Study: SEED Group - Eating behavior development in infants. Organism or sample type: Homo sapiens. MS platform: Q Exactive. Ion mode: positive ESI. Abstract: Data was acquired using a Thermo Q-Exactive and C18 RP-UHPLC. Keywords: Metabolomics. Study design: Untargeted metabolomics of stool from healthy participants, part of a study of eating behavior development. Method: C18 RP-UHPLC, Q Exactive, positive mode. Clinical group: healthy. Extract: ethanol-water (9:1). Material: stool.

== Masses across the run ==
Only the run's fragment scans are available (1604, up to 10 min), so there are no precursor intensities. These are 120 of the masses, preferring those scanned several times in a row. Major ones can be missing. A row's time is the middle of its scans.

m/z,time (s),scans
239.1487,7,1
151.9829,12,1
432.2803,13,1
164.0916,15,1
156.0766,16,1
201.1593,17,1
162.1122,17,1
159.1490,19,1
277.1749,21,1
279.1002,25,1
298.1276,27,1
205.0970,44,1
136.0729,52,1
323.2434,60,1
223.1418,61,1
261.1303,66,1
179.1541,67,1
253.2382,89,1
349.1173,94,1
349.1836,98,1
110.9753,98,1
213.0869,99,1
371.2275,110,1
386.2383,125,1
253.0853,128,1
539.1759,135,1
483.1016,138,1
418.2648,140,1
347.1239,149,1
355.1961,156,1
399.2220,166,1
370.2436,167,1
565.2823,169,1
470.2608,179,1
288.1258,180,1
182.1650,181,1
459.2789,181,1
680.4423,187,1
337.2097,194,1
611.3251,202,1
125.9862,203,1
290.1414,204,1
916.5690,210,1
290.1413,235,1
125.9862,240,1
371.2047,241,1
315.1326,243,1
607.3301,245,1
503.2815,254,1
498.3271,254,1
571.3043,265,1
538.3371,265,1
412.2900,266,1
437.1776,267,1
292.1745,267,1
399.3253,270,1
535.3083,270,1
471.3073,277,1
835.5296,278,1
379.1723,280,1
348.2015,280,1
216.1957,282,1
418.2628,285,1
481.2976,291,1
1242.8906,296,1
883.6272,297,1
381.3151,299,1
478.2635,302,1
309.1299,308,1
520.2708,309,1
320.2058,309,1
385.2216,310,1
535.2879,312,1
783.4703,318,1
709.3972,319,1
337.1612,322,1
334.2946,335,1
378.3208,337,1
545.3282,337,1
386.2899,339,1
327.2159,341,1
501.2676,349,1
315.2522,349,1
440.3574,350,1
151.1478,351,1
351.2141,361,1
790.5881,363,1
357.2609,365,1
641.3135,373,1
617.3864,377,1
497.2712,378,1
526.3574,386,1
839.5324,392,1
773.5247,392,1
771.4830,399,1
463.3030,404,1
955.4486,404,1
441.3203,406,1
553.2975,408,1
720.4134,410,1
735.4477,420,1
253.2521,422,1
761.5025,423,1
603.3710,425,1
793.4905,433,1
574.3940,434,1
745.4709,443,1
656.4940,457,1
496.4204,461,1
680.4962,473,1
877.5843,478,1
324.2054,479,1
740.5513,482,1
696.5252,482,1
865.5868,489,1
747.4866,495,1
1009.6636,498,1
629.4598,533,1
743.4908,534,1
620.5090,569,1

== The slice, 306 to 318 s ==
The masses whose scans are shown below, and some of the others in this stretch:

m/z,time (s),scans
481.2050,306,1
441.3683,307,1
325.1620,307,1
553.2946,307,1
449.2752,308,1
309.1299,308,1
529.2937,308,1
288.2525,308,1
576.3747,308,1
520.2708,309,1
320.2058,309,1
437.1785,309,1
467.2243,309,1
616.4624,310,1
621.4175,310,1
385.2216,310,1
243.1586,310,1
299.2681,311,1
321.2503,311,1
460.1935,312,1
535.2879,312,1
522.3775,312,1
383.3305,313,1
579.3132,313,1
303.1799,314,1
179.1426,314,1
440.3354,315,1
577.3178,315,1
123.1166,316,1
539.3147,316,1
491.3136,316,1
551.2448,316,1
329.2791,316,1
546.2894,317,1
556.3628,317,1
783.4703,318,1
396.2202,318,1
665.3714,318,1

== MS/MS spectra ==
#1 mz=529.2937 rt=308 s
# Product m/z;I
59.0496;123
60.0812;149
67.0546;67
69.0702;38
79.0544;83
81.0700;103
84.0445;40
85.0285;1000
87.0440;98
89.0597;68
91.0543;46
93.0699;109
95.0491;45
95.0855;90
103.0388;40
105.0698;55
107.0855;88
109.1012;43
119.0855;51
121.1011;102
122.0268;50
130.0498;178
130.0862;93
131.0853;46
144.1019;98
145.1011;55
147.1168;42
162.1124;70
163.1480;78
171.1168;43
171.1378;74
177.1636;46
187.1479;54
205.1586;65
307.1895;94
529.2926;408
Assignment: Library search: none. Ranked ion formulas (unconfirmed): C26H45N2O7S+ 0.62. Assuming C26H45N2O7S+: fragments: 307.1895 C18H27O4+, 205.1586 C14H21O+, 187.1479 C14H19+, 177.1636 C13H21+, 171.1378 C10H19O2+, 171.1168 C13H15+, 163.1480 C12H19+, 162.1124 C7H16NO3+, 147.1168 C11H15+, 145.1011 C11H13+, 144.1019 C7H14NO2+, 131.0853 C10H11+, 130.0862 C6H12NO2+, 130.0498 C5H8NO3+, 122.0268 C3H8NO2S+, 121.1011 C9H13+, 119.0855 C9H11+, 109.1012 C8H13+, 107.0855 C8H11+, 105.0698 C8H9+, 95.0855 C7H11+, 95.0491 C6H7O+, 93.0699 C7H9+, 91.0543 C7H7+, 87.0440 C4H7O2+, 85.0285 C4H5O2+, 81.0700 C6H9+, 79.0544 C6H7+, 67.0546 C5H7+, 60.0812 C3H10N+, 59.0496 C3H7O+.

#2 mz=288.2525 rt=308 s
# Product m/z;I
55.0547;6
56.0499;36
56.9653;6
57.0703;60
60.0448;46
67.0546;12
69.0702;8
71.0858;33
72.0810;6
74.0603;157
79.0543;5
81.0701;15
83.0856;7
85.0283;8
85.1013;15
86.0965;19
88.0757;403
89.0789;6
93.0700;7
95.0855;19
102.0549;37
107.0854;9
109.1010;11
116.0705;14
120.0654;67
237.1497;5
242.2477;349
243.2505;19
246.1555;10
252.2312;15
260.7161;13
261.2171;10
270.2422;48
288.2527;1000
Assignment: C16H34NO3+; most likely C16H33NO3 as [M+H]+. No structure assigned. Estimated probability 0.95. Class: Carboxylic acids and derivatives.
Candidates for C16H33NO3 [M+H]+, with the chance of each: 0.25 2-[dodecyl(2-hydroxyethyl)amino]acetic acid, CCCCCCCCCCCCN(CCO)CC(=O)O; 0.75 something else
Fragment ions: 56.0499 = C3H6N+; 57.0703 = C4H9+; 60.0448 = C2H6NO+; 71.0858 = C5H11+; 74.0603 = C3H8NO+; 86.0965 = C5H12N+; 88.0757 = C4H10NO+; 95.0855 = C7H11+; 102.0549 = C4H8NO2+; 120.0654 = C4H10NO3+; 242.2477 = C15H32NO+; 270.2422 = C16H32NO2+; 288.2527 = precursor

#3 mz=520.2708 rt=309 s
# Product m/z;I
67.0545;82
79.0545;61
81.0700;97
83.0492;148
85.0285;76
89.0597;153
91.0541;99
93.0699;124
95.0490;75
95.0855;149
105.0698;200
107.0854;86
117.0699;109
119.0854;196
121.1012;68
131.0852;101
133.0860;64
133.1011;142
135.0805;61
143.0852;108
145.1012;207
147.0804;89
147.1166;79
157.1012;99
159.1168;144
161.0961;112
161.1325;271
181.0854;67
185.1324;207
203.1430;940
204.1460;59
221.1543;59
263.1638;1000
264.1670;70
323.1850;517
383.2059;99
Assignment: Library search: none. Ranked ion formulas (unconfirmed): C28H42NO6S+ 0.09. Small ions: 161.1325 C12H17+, 159.1168 C12H15+, 157.1012 C12H13+, 147.1166 C11H15+, 145.1012 C11H13+, 143.0852 C11H11+, 135.0805 C9H11O+, 131.0852 C10H11+, 121.1012 C9H13+, 119.0854 C9H11+, 117.0699 C9H9+, 107.0854 C8H11+, 105.0698 C8H9+, 95.0855 C7H11+, 95.0490 C6H7O+, 93.0699 C7H9+, 91.0541 C7H7+, 89.0597 C4H9O2+, 85.0285 C4H5O2+, 83.0492 C5H7O+, 81.0700 C6H9+, 79.0545 C6H7+, 67.0545 C5H7+. Possible markers: 89.0597 (polyethylene glycol unit).

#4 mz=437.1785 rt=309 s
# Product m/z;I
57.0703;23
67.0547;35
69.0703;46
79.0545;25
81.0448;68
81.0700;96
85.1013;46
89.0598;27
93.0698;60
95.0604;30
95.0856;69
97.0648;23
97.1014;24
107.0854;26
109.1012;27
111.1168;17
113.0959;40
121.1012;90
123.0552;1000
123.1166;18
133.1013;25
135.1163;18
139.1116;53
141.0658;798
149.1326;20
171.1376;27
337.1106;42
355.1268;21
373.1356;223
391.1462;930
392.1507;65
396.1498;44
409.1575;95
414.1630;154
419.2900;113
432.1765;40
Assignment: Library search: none. No formula scored well. Small ions: 141.0658 C6H9N2O2+, 139.1116 C9H15O+, 123.0552 C6H7N2O+, 121.1012 C9H13+, 95.0856 C7H11+, 93.0698 C7H9+, 81.0700 C6H9+, 81.0448 C4H5N2+.

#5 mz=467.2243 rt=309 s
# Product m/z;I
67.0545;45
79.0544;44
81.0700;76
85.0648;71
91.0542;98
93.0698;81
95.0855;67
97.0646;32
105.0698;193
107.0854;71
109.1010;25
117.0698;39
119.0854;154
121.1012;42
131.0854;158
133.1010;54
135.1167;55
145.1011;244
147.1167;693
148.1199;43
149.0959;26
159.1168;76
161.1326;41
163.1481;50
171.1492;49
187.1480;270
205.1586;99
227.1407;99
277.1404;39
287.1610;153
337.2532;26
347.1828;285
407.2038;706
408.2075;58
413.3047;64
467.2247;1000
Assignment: C22H36NaO9+; most likely C22H36O9 as [M+Na]+. No structure assigned. Estimated probability 0.85.
Fragment ions: 67.0545 = C5H7+; 79.0544 = C6H7+; 81.0700 = C6H9+; 85.0648 = C5H9O+; 91.0542 = C7H7+; 93.0698 = C7H9+; 95.0855 = C7H11+; 97.0646 = C6H9O+; 105.0698 = C8H9+; 107.0854 = C8H11+; 117.0698 = C9H9+; 119.0854 = C9H11+; 121.1012 = C9H13+; 131.0854 = C10H11+; 135.1167 = C10H15+; 145.1011 = C11H13+; 147.1167 = C11H15+; 159.1168 = C12H15+; 161.1326 = C12H17+; 163.1481 = C12H19+; 187.1480 = C14H19+; 205.1586 = C14H21O+; 227.1407 = C14H20NaO+; 277.1404 = C14H22NaO4+; 287.1610 = C16H24NaO3+; 347.1828 = C18H28NaO5+; 407.2038 = C20H32NaO7+; 467.2247 = precursor

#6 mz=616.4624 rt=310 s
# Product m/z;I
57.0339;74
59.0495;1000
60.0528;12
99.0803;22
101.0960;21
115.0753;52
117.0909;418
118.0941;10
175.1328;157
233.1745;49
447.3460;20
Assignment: [M+NH4]+ of C30H62O11, probably PPG (10), CC(O)COC(C)COC(C)COC(C)COC(C)COC(C)COC(C)COC(C)COC(C)COC(C)CO. Estimated probability 0.81.
Candidates for C30H62O11 [M+NH4]+, with the chance of each: 0.81 PPG (10), CC(O)COC(C)COC(C)COC(C)COC(C)COC(C)COC(C)COC(C)COC(C)COC(C)CO; 0.06 CC(O)COC(C)COC(C)COC(C)COC(C)COCC(C)OCC(C)OCC(C)OCC(C)OCC(C)O; 0.13 something else
Fragment ions: 57.0339 = C3H5O+; 59.0495 = C3H7O+; 115.0753 = C6H11O2+; 117.0909 = C6H13O2+; 175.1328 = C9H19O3+; 233.1745 = C12H25O4+

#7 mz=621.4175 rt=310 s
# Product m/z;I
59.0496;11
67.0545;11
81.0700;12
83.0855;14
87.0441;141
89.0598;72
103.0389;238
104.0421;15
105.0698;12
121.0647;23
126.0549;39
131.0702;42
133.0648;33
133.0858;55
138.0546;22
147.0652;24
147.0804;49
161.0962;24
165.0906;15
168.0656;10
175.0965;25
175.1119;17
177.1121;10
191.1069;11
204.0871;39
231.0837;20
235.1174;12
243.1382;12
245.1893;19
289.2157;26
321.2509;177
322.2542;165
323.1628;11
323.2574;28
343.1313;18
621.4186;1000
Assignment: Comes out with scan 6, and together they fit one molecule, C30H62O11, as [M+NH4]+ there and [M+Na]+ here. Without that clue: Tentatively CCCCCCCCCCOCCOCCOCCOCCOCCOCCOCCOCCOCCOCCO or a related isomer (C30H62O11, [M+Na]+). A better scan would help confirm this. Estimated probability 0.62.
Fragment ions: 59.0496 = C3H7O+; 67.0545 = C5H7+; 81.0700 = C6H9+; 83.0855 = C6H11+; 87.0441 = C4H7O2+; 89.0598 = C4H9O2+; 103.0389 = C4H7O3+; 105.0698 = C8H9+; 121.0647 = C8H9O+; 131.0702 = C6H11O3+; 133.0648 = C9H9O+; 147.0652 = C6H11O4+; 147.0804 = C10H11O+; 161.0962 = C11H13O+; 165.0906 = C10H13O2+; 175.0965 = C8H15O4+; 175.1119 = C12H15O+; 177.1121 = C8H17O4+; 191.1069 = C12H15O2+; 231.0837 = C8H16NaO6+; 235.1174 = C10H19O6+; 243.1382 = C16H19O2+; 245.1893 = C17H25O+; 289.2157 = C19H29O2+; 621.4186 = precursor

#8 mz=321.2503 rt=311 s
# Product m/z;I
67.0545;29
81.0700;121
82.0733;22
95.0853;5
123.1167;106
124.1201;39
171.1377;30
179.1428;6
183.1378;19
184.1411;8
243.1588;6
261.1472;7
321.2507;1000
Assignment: C17H34N2NaO2+; most likely C17H34N2O2 as [M+Na]+. No structure assigned. This ion alone may not settle the call. Estimated probability 0.79.
Fragment ions: 67.0545 = C5H7+; 81.0700 = C6H9+; 95.0853 = C7H11+; 123.1167 = C9H15+; 171.1377 = C10H19O2+; 179.1428 = C12H19O+; 183.1378 = C11H19O2+; 321.2507 = precursor

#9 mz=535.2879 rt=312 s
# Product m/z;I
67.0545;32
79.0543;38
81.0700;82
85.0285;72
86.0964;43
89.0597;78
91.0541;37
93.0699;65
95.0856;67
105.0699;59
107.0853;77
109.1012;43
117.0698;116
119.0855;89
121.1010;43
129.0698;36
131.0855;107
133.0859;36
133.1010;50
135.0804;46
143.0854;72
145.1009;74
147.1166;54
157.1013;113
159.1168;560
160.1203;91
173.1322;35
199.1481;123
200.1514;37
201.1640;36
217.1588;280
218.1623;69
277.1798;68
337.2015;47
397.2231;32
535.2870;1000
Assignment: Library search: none. No formula scored well. Small ions: 173.1322 C13H17+, 159.1168 C12H15+, 157.1013 C12H13+, 147.1166 C11H15+, 145.1009 C11H13+, 143.0854 C11H11+, 135.0804 C9H11O+, 131.0855 C10H11+, 129.0698 C10H9+, 121.1010 C9H13+, 119.0855 C9H11+, 117.0698 C9H9+, 109.1012 C8H13+, 107.0853 C8H11+, 105.0699 C8H9+, 95.0856 C7H11+, 93.0699 C7H9+, 91.0541 C7H7+, 89.0597 C4H9O2+, 86.0964 C5H12N+, 85.0285 C4H5O2+, 81.0700 C6H9+, 79.0543 C6H7+, 67.0545 C5H7+.

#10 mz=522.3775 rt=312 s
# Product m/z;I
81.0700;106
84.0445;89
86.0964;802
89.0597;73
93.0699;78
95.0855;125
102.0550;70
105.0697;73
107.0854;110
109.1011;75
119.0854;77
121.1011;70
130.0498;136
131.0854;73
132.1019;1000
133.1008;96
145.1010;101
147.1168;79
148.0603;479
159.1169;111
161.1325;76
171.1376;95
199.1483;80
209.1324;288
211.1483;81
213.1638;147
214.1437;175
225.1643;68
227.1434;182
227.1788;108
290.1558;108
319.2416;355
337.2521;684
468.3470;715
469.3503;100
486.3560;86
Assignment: [M+H]+ of C30H51NO6; probably Leucocholic acid, CC(C)CC(NC(=O)CCC(C)C1CCC2C3C(O)CC4CC(O)CCC4(C)C3CC(O)C12C)C(=O)O or a near isomer. Estimated probability 0.88.
Fragment ions: 81.0700 = C6H9+; 84.0445 = C4H6NO+; 86.0964 = C5H12N+; 93.0699 = C7H9+; 95.0855 = C7H11+; 102.0550 = C4H8NO2+; 105.0697 = C8H9+; 107.0854 = C8H11+; 109.1011 = C8H13+; 119.0854 = C9H11+; 121.1011 = C9H13+; 130.0498 = C5H8NO3+; 131.0854 = C10H11+; 132.1019 = C6H14NO2+; 145.1010 = C11H13+; 147.1168 = C11H15+; 148.0603 = C5H10NO4+; 159.1169 = C12H15+; 161.1325 = C12H17+; 171.1376 = C10H19O2+; 199.1483 = C15H19+; 209.1324 = C16H17+; 211.1483 = C16H19+; 213.1638 = C16H21+; 214.1437 = C11H20NO3+; 225.1643 = C17H21+; 227.1434 = C16H19O+; 227.1788 = C17H23+; 468.3470 = C30H46NO3+; 486.3560 = C30H48NO4+

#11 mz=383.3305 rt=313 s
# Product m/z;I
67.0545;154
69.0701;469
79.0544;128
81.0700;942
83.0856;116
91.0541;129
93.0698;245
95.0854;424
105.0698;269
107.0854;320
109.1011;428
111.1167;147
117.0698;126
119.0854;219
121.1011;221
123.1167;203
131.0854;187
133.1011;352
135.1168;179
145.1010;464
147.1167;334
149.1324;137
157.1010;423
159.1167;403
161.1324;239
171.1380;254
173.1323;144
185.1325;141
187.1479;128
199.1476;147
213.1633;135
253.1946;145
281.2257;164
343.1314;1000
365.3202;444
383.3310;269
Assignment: Ion formula C27H43O+; adduct and structure open. Estimated probability 1.00. Class: Steroids and steroid derivatives.
Fragment ions: 67.0545 = C5H7+; 69.0701 = C5H9+; 79.0544 = C6H7+; 81.0700 = C6H9+; 83.0856 = C6H11+; 91.0541 = C7H7+; 93.0698 = C7H9+; 95.0854 = C7H11+; 105.0698 = C8H9+; 107.0854 = C8H11+; 109.1011 = C8H13+; 111.1167 = C8H15+; 117.0698 = C9H9+; 119.0854 = C9H11+; 121.1011 = C9H13+; 123.1167 = C9H15+; 131.0854 = C10H11+; 135.1168 = C10H15+; 145.1010 = C11H13+; 147.1167 = C11H15+; 149.1324 = C11H17+; 157.1010 = C12H13+; 159.1167 = C12H15+; 161.1324 = C12H17+; 173.1323 = C13H17+; 185.1325 = C14H17+; 187.1479 = C14H19+; 199.1476 = C15H19+; 213.1633 = C16H21+; 253.1946 = C19H25+; 281.2257 = C21H29+; 365.3202 = C27H41+; 383.3310 = precursor

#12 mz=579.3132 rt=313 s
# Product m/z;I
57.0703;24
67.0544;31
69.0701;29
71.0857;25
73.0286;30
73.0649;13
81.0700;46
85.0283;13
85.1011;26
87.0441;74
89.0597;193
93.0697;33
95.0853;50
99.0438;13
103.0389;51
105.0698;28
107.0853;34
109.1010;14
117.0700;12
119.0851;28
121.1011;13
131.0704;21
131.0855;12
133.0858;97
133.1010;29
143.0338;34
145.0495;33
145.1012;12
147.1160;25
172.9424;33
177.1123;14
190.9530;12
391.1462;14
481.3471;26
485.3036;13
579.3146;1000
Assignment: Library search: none. Ranked ion formulas (unconfirmed): C29H48NaO10+ 0.25; C26H47N2O12+ 0.13. Small ions: 145.1012 C11H13+, 145.0495 C6H9O4+, 143.0338 C6H7O4+, 131.0855 C10H11+, 131.0704 C6H11O3+, 121.1011 C9H13+, 119.0851 C9H11+, 117.0700 C9H9+, 109.1010 C8H13+, 107.0853 C8H11+, 105.0698 C8H9+, 103.0389 C4H7O3+, 99.0438 C5H7O2+, 95.0853 C7H11+, 93.0697 C7H9+, 89.0597 C4H9O2+, 87.0441 C4H7O2+, 85.1011 C6H13+, 85.0283 C4H5O2+, 81.0700 C6H9+, 73.0649 C4H9O+, 73.0286 C3H5O2+, 71.0857 C5H11+, 69.0701 C5H9+, 67.0544 C5H7+, 57.0703 C4H9+. Possible markers: 89.0597 (polyethylene glycol unit).

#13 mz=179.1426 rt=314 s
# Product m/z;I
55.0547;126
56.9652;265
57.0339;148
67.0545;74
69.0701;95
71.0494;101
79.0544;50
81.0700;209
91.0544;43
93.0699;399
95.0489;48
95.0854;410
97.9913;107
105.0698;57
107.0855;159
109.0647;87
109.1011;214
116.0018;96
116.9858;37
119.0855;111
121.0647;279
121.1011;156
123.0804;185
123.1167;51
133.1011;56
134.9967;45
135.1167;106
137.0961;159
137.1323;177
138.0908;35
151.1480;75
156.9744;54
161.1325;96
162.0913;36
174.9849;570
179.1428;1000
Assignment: Ion formula C12H19O+; adduct and structure open. Estimated probability 1.00.
Fragment ions: 55.0547 = C4H7+; 57.0339 = C3H5O+; 67.0545 = C5H7+; 69.0701 = C5H9+; 71.0494 = C4H7O+; 79.0544 = C6H7+; 81.0700 = C6H9+; 91.0544 = C7H7+; 93.0699 = C7H9+; 95.0489 = C6H7O+; 95.0854 = C7H11+; 105.0698 = C8H9+; 107.0855 = C8H11+; 109.0647 = C7H9O+; 109.1011 = C8H13+; 119.0855 = C9H11+; 121.0647 = C8H9O+; 121.1011 = C9H13+; 123.0804 = C8H11O+; 123.1167 = C9H15+; 135.1167 = C10H15+; 137.0961 = C9H13O+; 137.1323 = C10H17+; 151.1480 = C11H19+; 161.1325 = C12H17+; 179.1428 = precursor

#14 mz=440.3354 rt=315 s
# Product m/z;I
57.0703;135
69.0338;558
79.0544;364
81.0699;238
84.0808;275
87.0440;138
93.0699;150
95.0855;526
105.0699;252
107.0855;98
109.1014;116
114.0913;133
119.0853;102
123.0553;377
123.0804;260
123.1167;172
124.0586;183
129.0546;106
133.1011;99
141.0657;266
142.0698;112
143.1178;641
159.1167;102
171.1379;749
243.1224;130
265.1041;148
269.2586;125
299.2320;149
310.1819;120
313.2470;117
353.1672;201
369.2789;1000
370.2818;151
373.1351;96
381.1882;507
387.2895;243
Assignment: Ion formula C25H46NO5+; adduct and structure open. A better scan would help confirm this. Estimated probability 0.94.
Fragment ions: 57.0703 = C4H9+; 69.0338 = C4H5O+; 79.0544 = C6H7+; 81.0699 = C6H9+; 87.0440 = C4H7O2+; 93.0699 = C7H9+; 95.0855 = C7H11+; 105.0699 = C8H9+; 107.0855 = C8H11+; 109.1014 = C8H13+; 119.0853 = C9H11+; 123.0804 = C8H11O+; 123.1167 = C9H15+; 129.0546 = C6H9O3+; 159.1167 = C12H15+; 171.1379 = C10H19O2+; 243.1224 = C12H19O5+; 369.2789 = C25H37O2+; 387.2895 = C25H39O3+

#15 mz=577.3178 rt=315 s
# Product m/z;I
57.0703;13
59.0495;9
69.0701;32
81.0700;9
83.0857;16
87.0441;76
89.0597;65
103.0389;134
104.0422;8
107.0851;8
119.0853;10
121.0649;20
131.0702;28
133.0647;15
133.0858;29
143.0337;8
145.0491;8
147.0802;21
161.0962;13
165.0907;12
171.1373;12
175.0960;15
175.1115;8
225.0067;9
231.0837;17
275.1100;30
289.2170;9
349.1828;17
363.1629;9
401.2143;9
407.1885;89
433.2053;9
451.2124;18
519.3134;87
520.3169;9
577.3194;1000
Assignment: Best ion formula, uncertain: C26H50NaO12+. A better scan would help confirm this. Estimated probability 0.67.
Candidates for C26H50O12 [M+Na]+, with the chance of each: 0.21 CCCCCCCC(=O)OCCOCCOCCOCCOCCOCCOCCOCCOCC(=O)O; 0.12 CCCCC(CC)C(=O)OCCOCCOCCOCCOCCOCCOCCOCCOCC(=O)O; 0.67 something else
Fragment ions: 57.0703 = C4H9+; 59.0495 = C3H7O+; 69.0701 = C5H9+; 81.0700 = C6H9+; 83.0857 = C6H11+; 87.0441 = C4H7O2+; 89.0597 = C4H9O2+; 103.0389 = C4H7O3+; 107.0851 = C8H11+; 119.0853 = C9H11+; 121.0649 = C8H9O+; 131.0702 = C6H11O3+; 133.0647 = C9H9O+; 143.0337 = C6H7O4+; 145.0491 = C6H9O4+; 147.0802 = C10H11O+; 161.0962 = C11H13O+; 165.0907 = C10H13O2+; 171.1373 = C10H19O2+; 175.0960 = C8H15O4+; 175.1115 = C12H15O+; 231.0837 = C8H16NaO6+; 275.1100 = C10H20NaO7+; 289.2170 = C19H29O2+; 349.1828 = C14H30NaO8+; 363.1629 = C14H28NaO9+; 401.2143 = C18H34NaO8+; 407.1885 = C16H32NaO10+; 433.2053 = C18H34NaO10+; 519.3134 = C24H48NaO10+; 577.3194 = precursor

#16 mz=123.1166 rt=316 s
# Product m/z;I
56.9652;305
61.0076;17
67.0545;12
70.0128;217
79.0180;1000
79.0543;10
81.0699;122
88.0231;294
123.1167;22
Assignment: Best ion formula, uncertain: C9H15+. Much of the strong signal is not assigned to this ion.

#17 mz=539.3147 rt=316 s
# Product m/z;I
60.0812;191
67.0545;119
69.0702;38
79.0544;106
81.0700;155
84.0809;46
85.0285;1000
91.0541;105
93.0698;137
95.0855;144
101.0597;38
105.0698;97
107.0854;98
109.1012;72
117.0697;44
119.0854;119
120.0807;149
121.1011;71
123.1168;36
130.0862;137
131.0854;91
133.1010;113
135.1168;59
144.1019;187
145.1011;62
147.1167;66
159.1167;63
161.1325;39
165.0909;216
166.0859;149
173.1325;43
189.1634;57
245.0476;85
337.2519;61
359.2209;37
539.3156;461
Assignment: Best ion formula, uncertain: C28H47N2O6S+. This ion alone may not settle the call. Estimated probability 0.69.
Fragment ions: 60.0812 = C3H10N+; 67.0545 = C5H7+; 79.0544 = C6H7+; 81.0700 = C6H9+; 84.0809 = C5H10N+; 85.0285 = C4H5O2+; 91.0541 = C7H7+; 93.0698 = C7H9+; 95.0855 = C7H11+; 105.0698 = C8H9+; 107.0854 = C8H11+; 109.1012 = C8H13+; 117.0697 = C9H9+; 119.0854 = C9H11+; 120.0807 = C8H10N+; 121.1011 = C9H13+; 130.0862 = C6H12NO2+; 131.0854 = C10H11+; 135.1168 = C10H15+; 144.1019 = C7H14NO2+; 145.1011 = C11H13+; 147.1167 = C11H15+; 159.1167 = C12H15+; 165.0909 = C10H13O2+; 166.0859 = C9H12NO2+; 173.1325 = C13H17+; 189.1634 = C14H21+; 245.0476 = C10H13O5S+; 539.3156 = precursor

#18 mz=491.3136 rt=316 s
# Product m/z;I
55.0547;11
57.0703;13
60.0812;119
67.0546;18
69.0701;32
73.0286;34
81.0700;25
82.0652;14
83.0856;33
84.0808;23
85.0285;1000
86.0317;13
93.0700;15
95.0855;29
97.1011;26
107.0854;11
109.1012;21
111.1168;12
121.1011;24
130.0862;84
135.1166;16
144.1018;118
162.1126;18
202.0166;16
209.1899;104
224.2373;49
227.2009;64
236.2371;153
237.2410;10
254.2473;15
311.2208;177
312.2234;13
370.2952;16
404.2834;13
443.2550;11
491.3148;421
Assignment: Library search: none. Ranked ion formulas (unconfirmed): C24H47N2O6S+ 0.14. Small ions: 144.1018 C7H14NO2+, 130.0862 C6H12NO2+, 85.0285 C4H5O2+, 60.0812 C3H10N+. Possible markers: 85.0285 (the acylcarnitine marker).

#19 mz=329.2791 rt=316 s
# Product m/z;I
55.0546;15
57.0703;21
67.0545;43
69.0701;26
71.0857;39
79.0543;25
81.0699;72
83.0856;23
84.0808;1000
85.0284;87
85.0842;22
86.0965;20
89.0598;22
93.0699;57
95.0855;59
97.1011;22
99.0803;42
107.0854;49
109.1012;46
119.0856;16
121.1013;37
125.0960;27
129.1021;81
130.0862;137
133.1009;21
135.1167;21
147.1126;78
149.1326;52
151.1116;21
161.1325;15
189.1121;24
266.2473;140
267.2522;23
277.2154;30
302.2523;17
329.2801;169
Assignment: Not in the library, but it fragments like FA 18:4 amide of lysine offset by -76.0313 = -C6H4. Ion C18H37N2O3+, neutral C18H36N2O3. The link is tentative.
Fragment ions: 55.0546 = C4H7+; 57.0703 = C4H9+; 67.0545 = C5H7+; 69.0701 = C5H9+; 71.0857 = C5H11+; 79.0543 = C6H7+; 81.0699 = C6H9+; 83.0856 = C6H11+; 84.0808 = C5H10N+; 86.0965 = C5H12N+; 93.0699 = C7H9+; 95.0855 = C7H11+; 107.0854 = C8H11+; 109.1012 = C8H13+; 119.0856 = C9H11+; 121.1013 = C9H13+; 129.1021 = C6H13N2O+; 130.0862 = C6H12NO2+; 135.1167 = C10H15+; 147.1126 = C6H15N2O2+; 149.1326 = C11H17+; 161.1325 = C12H17+; 266.2473 = C17H32NO+; 329.2801 = precursor

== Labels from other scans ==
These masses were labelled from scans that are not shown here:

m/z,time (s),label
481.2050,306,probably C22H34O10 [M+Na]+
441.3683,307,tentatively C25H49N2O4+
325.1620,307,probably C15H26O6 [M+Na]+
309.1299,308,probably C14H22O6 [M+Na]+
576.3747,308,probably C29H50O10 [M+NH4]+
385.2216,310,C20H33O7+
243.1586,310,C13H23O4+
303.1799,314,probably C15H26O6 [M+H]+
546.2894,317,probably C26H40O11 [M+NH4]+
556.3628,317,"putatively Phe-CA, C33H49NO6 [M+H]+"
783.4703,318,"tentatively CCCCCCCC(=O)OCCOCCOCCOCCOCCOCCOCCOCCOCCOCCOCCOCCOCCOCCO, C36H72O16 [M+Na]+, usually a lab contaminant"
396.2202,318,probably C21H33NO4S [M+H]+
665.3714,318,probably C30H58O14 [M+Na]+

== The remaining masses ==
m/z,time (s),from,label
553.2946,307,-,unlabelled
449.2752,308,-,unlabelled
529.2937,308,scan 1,unlabelled
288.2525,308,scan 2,probably C16H33NO3 [M+H]+
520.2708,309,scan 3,unlabelled
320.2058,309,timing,probably [M+NH4]+ of the molecule that gives 303.1799 (C15H26O6)
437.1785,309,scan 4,unlabelled
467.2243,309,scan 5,probably C22H36O9 [M+Na]+
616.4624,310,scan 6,"likely PPG (10), C30H62O11 [M+NH4]+, usually a lab contaminant"
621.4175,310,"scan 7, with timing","tentatively CCCCCCCCCCOCCOCCOCCOCCOCCOCCOCCOCCOCCOCCO or an isomer, C30H62O11 [M+Na]+, usually a lab contaminant, though it may just be [M+Na]+ of the molecule that gives 616.4624 (likely PPG (10)), usually a lab contaminant"
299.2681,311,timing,probably [M+H]+ of the molecule that gives 321.2503 (C17H34N2O2)
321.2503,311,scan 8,probably C17H34N2O2 [M+Na]+
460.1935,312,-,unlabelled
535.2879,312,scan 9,unlabelled
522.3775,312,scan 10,"likely Leucocholic acid or an isomer, C30H51NO6 [M+H]+"
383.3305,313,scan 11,C27H43O+
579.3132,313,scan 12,unlabelled
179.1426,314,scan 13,C12H19O+
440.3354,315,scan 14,probably C25H46NO5+
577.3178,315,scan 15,tentatively C26H50NaO12+
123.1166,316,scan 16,tentatively C9H15+ (the spectrum may be mixed)
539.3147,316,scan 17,tentatively C28H47N2O6S+
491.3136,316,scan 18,unlabelled
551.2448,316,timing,probably [M+Na]+ of the molecule that gives 546.2894 (C26H40O11)
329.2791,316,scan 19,C18H37N2O3+

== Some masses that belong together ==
- At 311 s, 2 masses probably come from one molecule, C17H34N2O2: 321.2503 [M+Na]+ and 299.2681 [M+H]+.
- At 314 s, 2 masses probably come from one molecule, C15H26O6: 303.1799 [M+H]+ and 320.2058 [M+NH4]+.
- At 317 s, 2 masses probably come from one molecule, C26H40O11: 546.2894 [M+NH4]+ and 551.2448 [M+Na]+.